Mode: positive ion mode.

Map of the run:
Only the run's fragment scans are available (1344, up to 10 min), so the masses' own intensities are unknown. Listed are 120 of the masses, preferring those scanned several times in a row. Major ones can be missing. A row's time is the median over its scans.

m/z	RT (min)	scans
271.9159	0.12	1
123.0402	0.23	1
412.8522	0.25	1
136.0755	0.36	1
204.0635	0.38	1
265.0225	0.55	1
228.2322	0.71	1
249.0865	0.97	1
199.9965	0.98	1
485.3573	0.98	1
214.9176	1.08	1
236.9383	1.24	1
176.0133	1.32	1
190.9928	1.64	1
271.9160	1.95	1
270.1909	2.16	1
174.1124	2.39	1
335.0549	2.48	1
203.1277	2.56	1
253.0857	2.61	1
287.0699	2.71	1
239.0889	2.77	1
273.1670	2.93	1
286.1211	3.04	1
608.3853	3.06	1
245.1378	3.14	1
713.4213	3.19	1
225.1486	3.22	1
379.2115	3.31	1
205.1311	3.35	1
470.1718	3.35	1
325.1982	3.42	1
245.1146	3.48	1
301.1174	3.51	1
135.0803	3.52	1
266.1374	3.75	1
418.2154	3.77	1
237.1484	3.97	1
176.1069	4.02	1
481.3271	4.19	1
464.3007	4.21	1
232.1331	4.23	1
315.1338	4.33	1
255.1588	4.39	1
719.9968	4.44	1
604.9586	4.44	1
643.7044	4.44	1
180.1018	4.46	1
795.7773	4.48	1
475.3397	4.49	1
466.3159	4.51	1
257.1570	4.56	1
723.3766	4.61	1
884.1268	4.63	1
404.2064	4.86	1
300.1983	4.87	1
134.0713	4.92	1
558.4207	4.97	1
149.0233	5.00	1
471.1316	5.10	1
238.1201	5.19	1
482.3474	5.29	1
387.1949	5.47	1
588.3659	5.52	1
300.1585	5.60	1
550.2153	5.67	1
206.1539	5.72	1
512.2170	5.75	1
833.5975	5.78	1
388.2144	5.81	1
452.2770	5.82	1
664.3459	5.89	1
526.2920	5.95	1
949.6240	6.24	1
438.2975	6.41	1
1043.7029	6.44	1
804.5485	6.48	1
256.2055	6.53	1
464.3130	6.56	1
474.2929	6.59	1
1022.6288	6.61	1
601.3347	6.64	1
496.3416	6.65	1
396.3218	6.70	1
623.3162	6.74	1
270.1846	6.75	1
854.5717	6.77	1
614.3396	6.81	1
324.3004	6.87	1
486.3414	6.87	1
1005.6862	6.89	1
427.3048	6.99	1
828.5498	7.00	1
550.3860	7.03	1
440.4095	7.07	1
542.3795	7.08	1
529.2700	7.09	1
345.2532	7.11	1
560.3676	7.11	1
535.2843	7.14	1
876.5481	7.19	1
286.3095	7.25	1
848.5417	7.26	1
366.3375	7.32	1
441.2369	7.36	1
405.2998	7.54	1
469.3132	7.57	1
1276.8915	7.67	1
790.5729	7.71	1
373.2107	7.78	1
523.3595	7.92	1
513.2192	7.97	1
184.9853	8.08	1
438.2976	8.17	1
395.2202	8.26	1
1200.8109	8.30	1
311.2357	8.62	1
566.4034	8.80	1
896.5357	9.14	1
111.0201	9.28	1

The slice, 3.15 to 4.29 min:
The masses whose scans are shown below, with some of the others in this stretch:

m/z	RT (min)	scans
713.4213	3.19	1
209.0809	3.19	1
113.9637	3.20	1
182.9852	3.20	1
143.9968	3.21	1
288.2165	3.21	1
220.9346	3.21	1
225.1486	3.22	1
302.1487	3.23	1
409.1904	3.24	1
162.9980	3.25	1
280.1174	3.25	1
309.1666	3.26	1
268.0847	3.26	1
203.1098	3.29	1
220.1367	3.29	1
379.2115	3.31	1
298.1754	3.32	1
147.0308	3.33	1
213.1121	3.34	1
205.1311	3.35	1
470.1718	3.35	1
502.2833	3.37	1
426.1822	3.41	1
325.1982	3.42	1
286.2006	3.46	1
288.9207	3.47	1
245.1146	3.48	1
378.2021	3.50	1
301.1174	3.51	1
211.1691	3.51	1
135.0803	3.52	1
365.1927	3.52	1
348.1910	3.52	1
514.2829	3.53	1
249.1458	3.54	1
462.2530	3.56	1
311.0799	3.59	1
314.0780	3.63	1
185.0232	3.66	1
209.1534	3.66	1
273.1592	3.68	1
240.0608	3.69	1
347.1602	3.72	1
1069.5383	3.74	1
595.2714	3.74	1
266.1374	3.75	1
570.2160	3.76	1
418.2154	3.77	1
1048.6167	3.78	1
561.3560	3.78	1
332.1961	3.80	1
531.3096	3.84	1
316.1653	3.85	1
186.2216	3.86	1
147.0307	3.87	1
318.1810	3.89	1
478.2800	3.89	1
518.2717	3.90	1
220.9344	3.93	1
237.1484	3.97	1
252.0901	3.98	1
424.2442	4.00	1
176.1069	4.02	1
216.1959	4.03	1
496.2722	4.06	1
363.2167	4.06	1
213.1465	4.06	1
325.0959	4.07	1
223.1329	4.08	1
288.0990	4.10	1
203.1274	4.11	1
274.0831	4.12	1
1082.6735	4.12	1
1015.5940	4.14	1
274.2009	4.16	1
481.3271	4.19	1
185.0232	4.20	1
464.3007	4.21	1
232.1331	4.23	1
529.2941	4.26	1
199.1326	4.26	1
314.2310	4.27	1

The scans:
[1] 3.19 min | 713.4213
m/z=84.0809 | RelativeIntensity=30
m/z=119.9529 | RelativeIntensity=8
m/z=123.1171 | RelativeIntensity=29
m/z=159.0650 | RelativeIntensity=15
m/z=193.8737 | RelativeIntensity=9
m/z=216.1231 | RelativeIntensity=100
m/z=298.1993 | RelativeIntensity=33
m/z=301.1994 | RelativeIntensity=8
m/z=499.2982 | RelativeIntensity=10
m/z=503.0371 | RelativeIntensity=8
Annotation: Tentative composition C36H61N2O12+. Confidence 0.67.
Peak formulas, by exact mass:
  84.0809 C5H10N+
  123.1171 C9H15+
  159.0650 C7H11O4+
  216.1231 C10H18NO4+

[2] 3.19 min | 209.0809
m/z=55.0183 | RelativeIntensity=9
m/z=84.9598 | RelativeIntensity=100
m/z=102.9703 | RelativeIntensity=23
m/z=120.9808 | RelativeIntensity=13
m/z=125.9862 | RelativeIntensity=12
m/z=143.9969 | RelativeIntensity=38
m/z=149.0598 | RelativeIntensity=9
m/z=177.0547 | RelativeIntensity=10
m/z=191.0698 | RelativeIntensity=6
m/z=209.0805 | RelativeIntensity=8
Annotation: Tentative composition C11H13O4+. The call may need more than this one scan. Much of the strong signal is not assigned to this ion.

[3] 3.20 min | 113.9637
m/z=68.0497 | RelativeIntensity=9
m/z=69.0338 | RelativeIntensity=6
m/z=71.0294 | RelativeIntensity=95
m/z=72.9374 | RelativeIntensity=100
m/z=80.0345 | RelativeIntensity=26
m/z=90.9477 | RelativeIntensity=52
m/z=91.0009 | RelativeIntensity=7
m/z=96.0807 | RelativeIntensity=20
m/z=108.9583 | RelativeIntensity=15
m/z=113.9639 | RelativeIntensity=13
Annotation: Likely iron adduct ion: FeC2H4NO+. A better scan would help confirm this. Confidence 0.95.

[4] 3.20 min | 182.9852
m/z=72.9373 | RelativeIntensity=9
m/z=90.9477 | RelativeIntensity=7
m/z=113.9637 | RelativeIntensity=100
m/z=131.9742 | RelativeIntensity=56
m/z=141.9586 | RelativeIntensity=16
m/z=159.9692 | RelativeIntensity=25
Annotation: Reads as inorganic or metal-containing ion. Confidence 0.80.

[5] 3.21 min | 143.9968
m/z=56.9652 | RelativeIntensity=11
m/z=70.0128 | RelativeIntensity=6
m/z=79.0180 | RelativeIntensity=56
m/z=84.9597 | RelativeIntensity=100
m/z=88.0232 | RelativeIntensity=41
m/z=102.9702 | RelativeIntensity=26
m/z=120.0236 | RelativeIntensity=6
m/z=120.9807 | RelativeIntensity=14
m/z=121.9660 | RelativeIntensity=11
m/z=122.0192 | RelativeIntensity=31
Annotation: Reads as inorganic or metal-containing ion. A better scan would help confirm this. Confidence 0.78.

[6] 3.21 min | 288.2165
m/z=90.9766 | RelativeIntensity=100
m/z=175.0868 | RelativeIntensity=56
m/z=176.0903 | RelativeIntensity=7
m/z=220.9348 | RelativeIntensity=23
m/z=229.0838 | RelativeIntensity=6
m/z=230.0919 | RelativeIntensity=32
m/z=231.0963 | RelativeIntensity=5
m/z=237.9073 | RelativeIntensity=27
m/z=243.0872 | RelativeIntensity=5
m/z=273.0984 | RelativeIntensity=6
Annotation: Reads as inorganic or metal-containing ion. A better scan would help confirm this. Confidence 0.78.

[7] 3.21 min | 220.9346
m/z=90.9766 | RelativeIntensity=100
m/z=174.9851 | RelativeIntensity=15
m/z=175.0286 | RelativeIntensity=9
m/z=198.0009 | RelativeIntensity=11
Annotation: Reads as inorganic or metal-containing ion. A better scan would help confirm this. Confidence 0.78.

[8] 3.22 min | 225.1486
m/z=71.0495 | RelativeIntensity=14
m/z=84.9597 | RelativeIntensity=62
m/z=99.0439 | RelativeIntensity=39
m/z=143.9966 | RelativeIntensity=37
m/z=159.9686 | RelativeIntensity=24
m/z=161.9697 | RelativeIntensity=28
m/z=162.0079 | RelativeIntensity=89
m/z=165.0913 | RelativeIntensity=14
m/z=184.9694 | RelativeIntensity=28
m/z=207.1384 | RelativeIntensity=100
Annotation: Composition C13H21O3+; not identified further. A better scan would help confirm this. Much of the strong signal is not assigned to this ion.

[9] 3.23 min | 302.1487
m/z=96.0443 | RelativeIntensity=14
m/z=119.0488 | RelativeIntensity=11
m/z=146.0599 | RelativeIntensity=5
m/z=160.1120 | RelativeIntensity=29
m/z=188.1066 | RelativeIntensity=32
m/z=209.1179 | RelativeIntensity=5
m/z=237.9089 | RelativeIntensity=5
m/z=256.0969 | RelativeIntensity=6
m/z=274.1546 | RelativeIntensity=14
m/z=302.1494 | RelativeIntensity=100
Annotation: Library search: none. Candidate ion formulas, none certain: C16H20N3O3+ 0.21; C12H26NNaO4P+ 0.18. Neutral losses: CO to 274.1546. By mass alone: 160.1120 C11H14N+, 96.0443 C5H6NO+.

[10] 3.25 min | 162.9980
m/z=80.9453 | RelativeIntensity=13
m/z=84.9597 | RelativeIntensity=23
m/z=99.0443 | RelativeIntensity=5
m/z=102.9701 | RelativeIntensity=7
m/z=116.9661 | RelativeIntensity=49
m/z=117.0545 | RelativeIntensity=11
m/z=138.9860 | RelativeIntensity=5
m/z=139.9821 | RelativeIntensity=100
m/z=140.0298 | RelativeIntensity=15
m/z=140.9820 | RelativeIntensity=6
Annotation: Reads as inorganic or metal-containing ion. A better scan would help confirm this. Confidence 0.78.

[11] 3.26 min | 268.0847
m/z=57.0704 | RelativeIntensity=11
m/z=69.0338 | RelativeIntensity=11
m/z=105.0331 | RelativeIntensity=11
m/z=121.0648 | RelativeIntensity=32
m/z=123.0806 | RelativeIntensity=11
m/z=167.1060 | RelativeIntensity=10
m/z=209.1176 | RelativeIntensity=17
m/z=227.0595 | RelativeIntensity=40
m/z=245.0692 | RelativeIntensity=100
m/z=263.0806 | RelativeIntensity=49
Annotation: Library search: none. Formula: undetermined. By mass alone: 123.0806 C8H11O+, 121.0648 C8H9O+, 69.0338 C4H5O+, 57.0704 C4H9+.

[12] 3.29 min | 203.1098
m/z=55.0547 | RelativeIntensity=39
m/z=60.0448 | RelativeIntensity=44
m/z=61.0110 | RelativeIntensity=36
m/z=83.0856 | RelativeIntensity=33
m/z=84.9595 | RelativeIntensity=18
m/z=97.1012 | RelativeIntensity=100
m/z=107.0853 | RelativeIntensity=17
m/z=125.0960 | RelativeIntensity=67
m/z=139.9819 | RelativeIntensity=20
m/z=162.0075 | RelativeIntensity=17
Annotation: Composition C10H19O2S+; not identified further. Confidence 0.98.
Peak formulas, by exact mass:
  55.0547 C4H7+ (loss of C6H12O2S)
  61.0110 C2H5S+ (loss of C8H14O2)
  83.0856 C6H11+ (loss of C4H8O2S)
  97.1012 C7H13+ (loss of C3H6O2S)
  107.0853 C8H11+
  125.0960 C8H13O+ (loss of C2H6OS)

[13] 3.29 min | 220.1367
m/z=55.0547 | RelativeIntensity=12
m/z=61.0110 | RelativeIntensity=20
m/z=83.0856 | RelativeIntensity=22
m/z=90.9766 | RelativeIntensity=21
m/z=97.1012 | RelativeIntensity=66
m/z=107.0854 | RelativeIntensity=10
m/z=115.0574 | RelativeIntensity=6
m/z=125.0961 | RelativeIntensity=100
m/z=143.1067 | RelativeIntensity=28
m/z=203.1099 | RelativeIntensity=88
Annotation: Composition C10H22NO2S+; not identified further. Confidence 0.96. Likely class: Lactones.
Peak formulas, by exact mass:
  55.0547 C4H7+ (loss of C6H15NO2S)
  61.0110 C2H5S+ (loss of C8H17NO2)
  83.0856 C6H11+ (loss of C4H11NO2S)
  97.1012 C7H13+ (loss of C3H9NO2S)
  107.0854 C8H11+
  115.0574 C6H11S+ (loss of C4H11NO2)
  125.0961 C8H13O+
  143.1067 C8H15O2+ (loss of C2H7NS)
  203.1099 C10H19O2S+ (loss of NH3)

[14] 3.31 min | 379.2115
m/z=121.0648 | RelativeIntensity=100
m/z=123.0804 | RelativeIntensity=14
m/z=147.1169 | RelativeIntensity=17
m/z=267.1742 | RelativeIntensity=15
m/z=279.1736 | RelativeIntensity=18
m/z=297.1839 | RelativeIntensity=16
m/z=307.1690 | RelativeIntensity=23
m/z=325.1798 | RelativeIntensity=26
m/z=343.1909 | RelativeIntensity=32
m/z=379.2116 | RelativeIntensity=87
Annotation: Likely formula C21H30O6 ([M+H]+, ion C21H31O6+). Confidence 0.99.
Possible structures for C21H30O6 [M+H]+ (probability):
  CC12CCC(=O)C=C1CCC1C2C(O)CC2(C)C1CCC2(O)C(=O)C(O)O (0.15)
  18-hydroxycortisol, CC12CCC(=O)C=C1CCC1C2C(O)CC2(CO)C1CCC2(O)C(=O)CO (0.08)
  CC12CCC(=O)C=C1CC(O)C1C2C(O)CC2(C)C1CCC2(O)C(=O)CO (0.05)
  CC12CCC(=O)C=C1CCC1C2C(O)CC23COC(O)(CO)C2(O)CCC13 (0.05)
  CC12CCC(=O)C=C1CCC1C2C(O)CC2(C)C(O)(C(=O)CO)CCC12O (0.04)
  none of these (0.63)
Peak formulas, by exact mass:
  121.0648 C8H9O+
  123.0804 C8H11O+
  147.1169 C11H15+
  267.1742 C19H23O+
  279.1736 C20H23O+
  297.1839 C20H25O2+
  307.1690 C21H23O2+
  325.1798 C21H25O3+ (loss of 3 H2O)
  343.1909 C21H27O4+ (loss of 2 H2O)
  379.2116 C21H31O6+ precursor

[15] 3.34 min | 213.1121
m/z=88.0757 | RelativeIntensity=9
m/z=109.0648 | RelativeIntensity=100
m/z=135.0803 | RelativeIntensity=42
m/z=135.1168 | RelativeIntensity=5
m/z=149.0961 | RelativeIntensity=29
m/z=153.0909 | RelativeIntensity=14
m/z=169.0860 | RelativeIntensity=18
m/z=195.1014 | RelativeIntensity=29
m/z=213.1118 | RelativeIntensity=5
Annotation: Composition C11H17O4+; not identified further. Confidence 1.00.
Peak formulas, by exact mass:
  109.0648 C7H9O+ (loss of C4H8O3)
  135.0803 C9H11O+ (loss of C2H6O3)
  135.1168 C10H15+ (loss of CH2O4)
  149.0961 C10H13O+ (loss of CH2O2 + H2O)
  153.0909 C9H13O2+ (loss of C2H4O2)
  169.0860 C9H13O3+ (loss of C2H4O)
  195.1014 C11H15O3+ (loss of H2O)
  213.1118 C11H17O4+ precursor

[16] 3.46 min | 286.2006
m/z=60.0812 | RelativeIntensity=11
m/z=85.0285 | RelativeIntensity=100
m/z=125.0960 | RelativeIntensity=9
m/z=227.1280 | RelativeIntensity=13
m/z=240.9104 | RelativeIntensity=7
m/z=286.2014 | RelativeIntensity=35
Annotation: Composition C15H28NO4+; not identified further. Confidence 1.00. Likely class: Fatty Acyls.
Peak formulas, by exact mass:
  60.0812 C3H10N+
  85.0285 C4H5O2+
  125.0960 C8H13O+ (loss of C7H15NO3)
  227.1280 C12H19O4+ (loss of C3H9N)
  286.2014 C15H28NO4+ precursor

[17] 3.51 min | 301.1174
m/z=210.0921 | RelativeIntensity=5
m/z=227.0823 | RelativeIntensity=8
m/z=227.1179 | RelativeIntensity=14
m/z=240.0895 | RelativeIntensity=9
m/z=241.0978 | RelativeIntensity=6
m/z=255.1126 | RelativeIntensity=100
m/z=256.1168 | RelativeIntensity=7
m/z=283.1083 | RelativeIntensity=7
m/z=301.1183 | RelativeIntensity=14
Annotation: Composition C16H17N2O4+; not identified further. Confidence 1.00.
Peak formulas, by exact mass:
  210.0921 C14H12NO+ (loss of C2H5NO3)
  227.0823 C13H11N2O2+ (loss of C3H6O2)
  227.1179 C14H15N2O+ (loss of C2H2O3)
  241.0978 C14H13N2O2+ (loss of C2H4O2)
  255.1126 C15H15N2O2+ (loss of CH2O2)
  283.1083 C16H15N2O3+ (loss of H2O)
  301.1183 C16H17N2O4+ precursor

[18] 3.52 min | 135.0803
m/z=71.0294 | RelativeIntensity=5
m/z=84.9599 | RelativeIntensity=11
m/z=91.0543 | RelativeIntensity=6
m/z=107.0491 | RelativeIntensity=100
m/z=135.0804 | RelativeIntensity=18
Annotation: Composition C9H11O+; not identified further. Confidence 1.00.
Peak formulas, by exact mass:
  91.0543 C7H7+ (loss of C2H4O)
  107.0491 C7H7O+ (loss of C2H4)
  135.0804 C9H11O+ precursor

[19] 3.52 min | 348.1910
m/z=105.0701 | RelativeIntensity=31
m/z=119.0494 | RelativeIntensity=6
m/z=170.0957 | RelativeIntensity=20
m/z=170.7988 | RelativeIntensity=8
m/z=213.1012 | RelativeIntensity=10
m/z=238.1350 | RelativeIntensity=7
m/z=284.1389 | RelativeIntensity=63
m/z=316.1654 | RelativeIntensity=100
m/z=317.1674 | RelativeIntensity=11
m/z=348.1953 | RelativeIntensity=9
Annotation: Likely formula C18H25N3O4 ([M+H]+, ion C18H26N3O4+). Confidence 0.92.
Peak formulas, by exact mass:
  105.0701 C8H9+
  119.0494 C8H7O+
  170.0957 C12H12N+ (loss of C6H14N2O4)
  213.1012 C13H13N2O+ (loss of C5H13NO3)
  284.1389 C16H18N3O2+
  316.1654 C17H22N3O3+ (loss of CH4O)
  348.1953 C18H26N3O4+ precursor

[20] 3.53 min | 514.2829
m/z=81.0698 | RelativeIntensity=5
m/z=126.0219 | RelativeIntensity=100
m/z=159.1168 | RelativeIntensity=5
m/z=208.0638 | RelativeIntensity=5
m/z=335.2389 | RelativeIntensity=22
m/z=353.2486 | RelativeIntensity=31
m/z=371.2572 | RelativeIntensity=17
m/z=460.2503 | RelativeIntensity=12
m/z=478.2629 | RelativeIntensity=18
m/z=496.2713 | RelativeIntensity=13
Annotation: Likely formula C26H43NO7S ([M+H]+, ion C26H44NO7S+). Confidence 0.94. Likely class: Steroids and steroid derivatives.
Possible structures for C26H43NO7S [M+H]+ (probability):
  CC(CCC(=O)NCCS(=O)(=O)O)C1CCC2C3C(=O)C(O)C4CC(O)CCC4(C)C3CCC12C (in silico) (0.11)
  7-oxo-taurodeoxycholate, CC(CCC(=O)NCCS(=O)(=O)O)C1CCC2C3C(=O)CC4CC(O)CCC4(C)C3CC(O)C12C (0.06)
  none of these (0.83)
Peak formulas, by exact mass:
  81.0698 C6H9+
  126.0219 C2H8NO3S+
  159.1168 C12H15+
  208.0638 C7H14NO4S+
  335.2389 C21H35OS+ (loss of C5H9NO6)
  353.2486 C24H33O2+
  371.2572 C24H35O3+
  460.2503 C26H38NO4S+ (loss of 3 H2O)
  478.2629 C26H40NO5S+ (loss of 2 H2O)
  496.2713 C26H42NO6S+ (loss of H2O)

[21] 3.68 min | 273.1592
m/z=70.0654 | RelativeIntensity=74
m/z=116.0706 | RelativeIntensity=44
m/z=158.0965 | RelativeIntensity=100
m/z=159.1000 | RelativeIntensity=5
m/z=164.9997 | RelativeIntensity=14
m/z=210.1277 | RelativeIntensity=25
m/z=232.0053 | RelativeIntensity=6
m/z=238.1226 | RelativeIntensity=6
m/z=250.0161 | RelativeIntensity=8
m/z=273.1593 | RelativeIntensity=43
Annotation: Tentative composition C16H21N2O2+. Confidence 0.64.
Peak formulas, by exact mass:
  70.0654 C4H8N+
  116.0706 C5H10NO2+ (loss of C11H11N)
  158.0965 C11H12N+ (loss of C5H9NO2)
  210.1277 C15H16N+ (loss of CH5NO2)
  238.1226 C16H16NO+ (loss of H2O + NH3)
  273.1593 C16H21N2O2+ precursor

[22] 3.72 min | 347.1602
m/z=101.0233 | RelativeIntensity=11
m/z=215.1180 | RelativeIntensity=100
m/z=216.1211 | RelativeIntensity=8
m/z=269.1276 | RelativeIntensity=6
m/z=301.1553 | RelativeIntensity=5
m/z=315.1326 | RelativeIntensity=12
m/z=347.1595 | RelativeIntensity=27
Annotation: Likely formula C18H22N2O5 ([M+H]+, ion C18H23N2O5+). Confidence 0.91.
Peak formulas, by exact mass:
  101.0233 C4H5O3+
  215.1180 C13H15N2O+ (loss of C5H8O4)
  269.1276 C16H17N2O2+ (loss of C2H6O3)
  301.1553 C17H21N2O3+ (loss of CH2O2)
  315.1326 C17H19N2O4+ (loss of CH4O)
  347.1595 C18H23N2O5+ precursor

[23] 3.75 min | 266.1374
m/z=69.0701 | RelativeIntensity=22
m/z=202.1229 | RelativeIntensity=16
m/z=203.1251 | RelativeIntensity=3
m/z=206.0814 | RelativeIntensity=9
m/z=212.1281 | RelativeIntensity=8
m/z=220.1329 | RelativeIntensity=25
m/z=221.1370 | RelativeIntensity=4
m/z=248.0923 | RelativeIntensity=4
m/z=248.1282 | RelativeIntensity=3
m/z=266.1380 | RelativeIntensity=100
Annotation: Tentative composition C14H20NO4+. Confidence 0.79.
Peak formulas, by exact mass:
  69.0701 C5H9+ (loss of C9H11NO4)
  202.1229 C13H16NO+ (loss of CH2O2 + H2O)
  206.0814 C11H12NO3+ (loss of C3H8O)
  212.1281 C11H18NO3+ (loss of C3H2O)
  220.1329 C13H18NO2+ (loss of CH2O2)
  248.1282 C14H18NO3+ (loss of H2O)
  266.1380 C14H20NO4+ precursor

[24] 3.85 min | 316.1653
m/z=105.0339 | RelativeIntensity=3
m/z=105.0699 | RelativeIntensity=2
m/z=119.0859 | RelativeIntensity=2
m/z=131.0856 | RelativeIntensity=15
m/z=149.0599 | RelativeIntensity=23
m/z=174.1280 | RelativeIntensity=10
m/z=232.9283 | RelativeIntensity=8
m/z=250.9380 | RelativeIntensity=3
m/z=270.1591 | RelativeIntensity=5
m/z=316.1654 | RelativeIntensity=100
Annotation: Best formula C17H21N3O3 as [M+H]+; not identified further.
Peak formulas, by exact mass:
  105.0339 C7H5O+
  105.0699 C8H9+
  119.0859 C9H11+ (loss of C8H11N3O3)
  131.0856 C10H11+ (loss of C7H11N3O3)
  149.0599 C9H9O2+ (loss of C8H13N3O)
  174.1280 C12H16N+ (loss of C5H6N2O3)
  270.1591 C16H20N3O+ (loss of CH2O2)
  316.1654 C17H22N3O3+ precursor

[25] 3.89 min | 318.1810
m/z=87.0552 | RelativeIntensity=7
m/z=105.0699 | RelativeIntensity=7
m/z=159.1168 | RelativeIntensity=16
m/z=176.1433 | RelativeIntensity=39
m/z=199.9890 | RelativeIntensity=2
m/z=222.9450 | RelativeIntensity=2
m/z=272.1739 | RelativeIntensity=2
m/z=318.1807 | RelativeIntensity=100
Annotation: C17H24N3O3+ fits the precursor's mass; [M+H]+ of C17H23N3O3. Structure not assigned.
Peak formulas, by exact mass:
  87.0552 C3H7N2O+
  105.0699 C8H9+
  159.1168 C12H15+ (loss of C5H9N3O3)
  176.1433 C12H18N+ (loss of C5H6N2O3)
  318.1807 C17H24N3O3+ precursor

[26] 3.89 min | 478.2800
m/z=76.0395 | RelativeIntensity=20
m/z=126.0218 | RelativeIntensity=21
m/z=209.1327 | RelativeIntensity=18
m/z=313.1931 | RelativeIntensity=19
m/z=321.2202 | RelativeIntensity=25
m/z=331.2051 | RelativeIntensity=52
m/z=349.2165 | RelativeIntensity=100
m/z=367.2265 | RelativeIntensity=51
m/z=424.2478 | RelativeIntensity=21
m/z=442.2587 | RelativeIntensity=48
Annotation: Likely formula C26H39NO7 ([M+H]+, ion C26H40NO7+). Confidence 0.90.
Peak formulas, by exact mass:
  76.0395 C2H6NO2+
  209.1327 C16H17+
  321.2202 C23H29O+
  331.2051 C24H27O+
  349.2165 C24H29O2+
  367.2265 C24H31O3+
  424.2478 C26H34NO4+ (loss of 3 H2O)
  442.2587 C26H36NO5+ (loss of 2 H2O)

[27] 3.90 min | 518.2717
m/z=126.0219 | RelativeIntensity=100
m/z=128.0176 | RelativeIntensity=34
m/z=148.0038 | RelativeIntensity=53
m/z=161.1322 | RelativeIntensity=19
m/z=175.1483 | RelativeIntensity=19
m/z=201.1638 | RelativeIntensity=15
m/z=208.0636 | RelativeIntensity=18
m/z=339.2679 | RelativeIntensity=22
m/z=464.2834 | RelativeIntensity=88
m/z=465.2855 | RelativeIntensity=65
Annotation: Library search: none. Formula: undetermined. By mass alone: 161.1322 C12H17+.

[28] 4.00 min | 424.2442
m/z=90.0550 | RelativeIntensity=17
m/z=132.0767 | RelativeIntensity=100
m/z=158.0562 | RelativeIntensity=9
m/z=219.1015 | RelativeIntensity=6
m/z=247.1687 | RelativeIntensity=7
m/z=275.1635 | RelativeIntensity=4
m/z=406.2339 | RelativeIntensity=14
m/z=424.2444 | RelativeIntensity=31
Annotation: Tentative composition C21H34N3O6+. Confidence 0.74. Likely class: Carboxylic acids and derivatives.
Peak formulas, by exact mass:
  90.0550 C3H8NO2+
  132.0767 C4H10N3O2+
  158.0562 C5H8N3O3+
  219.1015 C13H15O3+
  247.1687 C16H23O2+ (loss of C5H11N3O4)
  275.1635 C17H23O3+ (loss of C4H11N3O3)
  406.2339 C21H32N3O5+ (loss of H2O)
  424.2444 C21H34N3O6+ precursor

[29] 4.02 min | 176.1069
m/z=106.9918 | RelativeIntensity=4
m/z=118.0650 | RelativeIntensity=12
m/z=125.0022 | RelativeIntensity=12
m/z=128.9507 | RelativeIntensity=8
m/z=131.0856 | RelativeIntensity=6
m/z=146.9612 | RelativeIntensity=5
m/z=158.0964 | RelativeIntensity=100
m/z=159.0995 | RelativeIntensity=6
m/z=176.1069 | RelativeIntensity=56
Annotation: Composition C11H14NO+; not identified further. Confidence 0.98.
Peak formulas, by exact mass:
  118.0650 C8H8N+ (loss of C3H6O)
  131.0856 C10H11+ (loss of CH3NO)
  158.0964 C11H12N+ (loss of H2O)
  176.1069 C11H14NO+ precursor

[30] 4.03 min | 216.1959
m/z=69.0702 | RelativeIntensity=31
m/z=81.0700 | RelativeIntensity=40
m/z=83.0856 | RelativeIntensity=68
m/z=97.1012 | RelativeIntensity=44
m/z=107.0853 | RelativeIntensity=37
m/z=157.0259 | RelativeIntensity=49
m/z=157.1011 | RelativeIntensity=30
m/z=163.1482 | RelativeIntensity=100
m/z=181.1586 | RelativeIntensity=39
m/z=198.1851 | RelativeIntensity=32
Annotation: Composition C12H26NO2+; not identified further. Confidence 1.00.
Peak formulas, by exact mass:
  69.0702 C5H9+ (loss of C7H17NO2)
  81.0700 C6H9+
  83.0856 C6H11+ (loss of C6H15NO2)
  97.1012 C7H13+ (loss of C5H13NO2)
  107.0853 C8H11+
  163.1482 C12H19+ (loss of 2 H2O + NH3)
  181.1586 C12H21O+ (loss of H2O + NH3)
  198.1851 C12H24NO+ (loss of H2O)

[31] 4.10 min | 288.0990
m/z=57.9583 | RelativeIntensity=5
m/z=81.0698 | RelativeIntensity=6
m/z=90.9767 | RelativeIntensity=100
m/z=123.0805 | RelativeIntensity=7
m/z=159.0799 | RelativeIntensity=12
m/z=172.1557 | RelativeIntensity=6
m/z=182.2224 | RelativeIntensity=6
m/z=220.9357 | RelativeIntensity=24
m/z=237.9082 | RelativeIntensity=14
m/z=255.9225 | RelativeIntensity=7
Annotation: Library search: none. Formula: undetermined. By mass alone: 123.0805 C8H11O+, 81.0698 C6H9+.

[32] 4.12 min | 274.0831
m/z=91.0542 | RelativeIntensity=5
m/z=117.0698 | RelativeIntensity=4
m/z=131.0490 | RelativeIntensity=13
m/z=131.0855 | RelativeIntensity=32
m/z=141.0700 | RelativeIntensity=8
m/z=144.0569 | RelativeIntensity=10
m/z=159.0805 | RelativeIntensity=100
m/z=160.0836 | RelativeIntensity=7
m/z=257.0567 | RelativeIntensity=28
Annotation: Tentative composition C11H17NO5P+. Confidence 0.63.
Peak formulas, by exact mass:
  91.0542 C7H7+ (loss of C4H10NO5P)
  117.0698 C9H9+ (loss of C2H8NO5P)
  131.0490 C9H7O+
  131.0855 C10H11+ (loss of CH6NO5P)
  141.0700 C11H9+
  257.0567 C11H14O5P+ (loss of NH3)

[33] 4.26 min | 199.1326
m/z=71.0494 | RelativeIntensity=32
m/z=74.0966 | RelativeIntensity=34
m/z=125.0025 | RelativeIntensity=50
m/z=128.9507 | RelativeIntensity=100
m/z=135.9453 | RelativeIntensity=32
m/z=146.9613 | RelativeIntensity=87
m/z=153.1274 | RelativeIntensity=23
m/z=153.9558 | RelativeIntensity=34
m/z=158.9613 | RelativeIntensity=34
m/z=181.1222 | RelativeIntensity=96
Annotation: Tentative composition C11H19O3+. Much of the strong signal is not assigned to this ion.

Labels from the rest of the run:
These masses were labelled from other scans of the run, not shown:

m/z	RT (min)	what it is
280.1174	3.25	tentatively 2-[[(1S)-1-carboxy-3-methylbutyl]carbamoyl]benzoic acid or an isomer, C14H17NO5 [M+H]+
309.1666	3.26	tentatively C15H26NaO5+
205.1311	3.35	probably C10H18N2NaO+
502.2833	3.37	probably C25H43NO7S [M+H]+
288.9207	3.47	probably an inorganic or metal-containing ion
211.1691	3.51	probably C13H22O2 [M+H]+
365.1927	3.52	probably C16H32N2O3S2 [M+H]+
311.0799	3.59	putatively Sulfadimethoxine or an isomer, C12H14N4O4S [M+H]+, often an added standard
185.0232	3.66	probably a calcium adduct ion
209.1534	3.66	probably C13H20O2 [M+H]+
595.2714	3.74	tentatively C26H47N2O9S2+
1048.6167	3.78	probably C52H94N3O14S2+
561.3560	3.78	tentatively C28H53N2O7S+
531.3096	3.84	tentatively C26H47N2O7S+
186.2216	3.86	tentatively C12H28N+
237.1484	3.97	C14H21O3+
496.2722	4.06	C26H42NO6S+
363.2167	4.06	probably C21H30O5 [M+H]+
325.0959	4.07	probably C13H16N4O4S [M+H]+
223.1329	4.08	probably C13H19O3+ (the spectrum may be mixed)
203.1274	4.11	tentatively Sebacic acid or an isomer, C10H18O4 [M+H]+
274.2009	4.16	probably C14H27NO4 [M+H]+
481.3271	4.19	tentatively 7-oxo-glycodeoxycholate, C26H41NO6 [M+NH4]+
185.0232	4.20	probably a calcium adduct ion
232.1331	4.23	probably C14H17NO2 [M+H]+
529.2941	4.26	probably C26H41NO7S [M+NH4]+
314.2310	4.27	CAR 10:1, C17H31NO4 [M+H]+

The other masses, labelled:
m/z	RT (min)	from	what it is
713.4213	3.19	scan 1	tentatively C36H61N2O12+
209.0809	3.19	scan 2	tentatively C11H13O4+ (the spectrum may be mixed)
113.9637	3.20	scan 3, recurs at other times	probably an iron adduct ion (perhaps background, or a peak's tail)
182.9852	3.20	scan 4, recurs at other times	probably an inorganic or metal-containing ion (perhaps background, or a peak's tail)
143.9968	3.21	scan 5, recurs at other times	probably an inorganic or metal-containing ion (perhaps background, or a peak's tail)
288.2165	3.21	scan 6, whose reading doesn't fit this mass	unassigned
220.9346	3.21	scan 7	probably an inorganic or metal-containing ion
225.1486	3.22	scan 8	probably C13H21O3+ (the spectrum may be mixed)
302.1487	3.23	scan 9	unassigned
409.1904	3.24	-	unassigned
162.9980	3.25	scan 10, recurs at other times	probably an inorganic or metal-containing ion (perhaps background, or a peak's tail)
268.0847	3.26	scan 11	unassigned
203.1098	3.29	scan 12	C10H19O2S+
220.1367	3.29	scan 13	C10H22NO2S+
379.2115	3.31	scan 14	probably C21H30O6 [M+H]+
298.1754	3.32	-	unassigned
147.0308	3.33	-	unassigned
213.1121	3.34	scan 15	C11H17O4+
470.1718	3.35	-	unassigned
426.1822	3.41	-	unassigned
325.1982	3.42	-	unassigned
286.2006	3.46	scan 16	C15H28NO4+
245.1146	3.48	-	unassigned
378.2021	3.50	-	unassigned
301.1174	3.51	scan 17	C16H17N2O4+
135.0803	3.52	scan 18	C9H11O+
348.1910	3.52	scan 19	probably C18H25N3O4 [M+H]+
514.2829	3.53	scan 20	probably C26H43NO7S [M+H]+
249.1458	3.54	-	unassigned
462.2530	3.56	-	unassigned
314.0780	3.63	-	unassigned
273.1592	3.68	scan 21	tentatively C16H21N2O2+
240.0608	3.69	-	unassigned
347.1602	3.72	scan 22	probably C18H22N2O5 [M+H]+
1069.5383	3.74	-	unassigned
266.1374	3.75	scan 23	tentatively C14H20NO4+
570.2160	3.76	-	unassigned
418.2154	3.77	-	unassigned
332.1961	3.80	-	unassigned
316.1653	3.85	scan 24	probably C17H21N3O3 [M+H]+
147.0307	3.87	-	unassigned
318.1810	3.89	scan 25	probably C17H23N3O3 [M+H]+
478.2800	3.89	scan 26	probably C26H39NO7 [M+H]+
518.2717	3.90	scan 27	unassigned
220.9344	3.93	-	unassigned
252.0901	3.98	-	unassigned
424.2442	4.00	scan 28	tentatively C21H34N3O6+
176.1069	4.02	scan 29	C11H14NO+
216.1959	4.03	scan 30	C12H26NO2+
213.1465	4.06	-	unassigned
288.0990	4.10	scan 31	unassigned
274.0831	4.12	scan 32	tentatively C11H17NO5P+
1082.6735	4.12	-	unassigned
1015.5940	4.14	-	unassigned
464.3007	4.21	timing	probably [M+H]+ of the molecule that gives 481.3271 (tentatively 7-oxo-glycodeoxycholate)
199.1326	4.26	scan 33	tentatively C11H19O3+ (the spectrum may be mixed)

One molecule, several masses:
- At 4.19 min, 2 masses probably come from one molecule, tentatively 7-oxo-glycodeoxycholate (C26H41NO6): 481.3271 [M+NH4]+ and 464.3007 [M+H]+.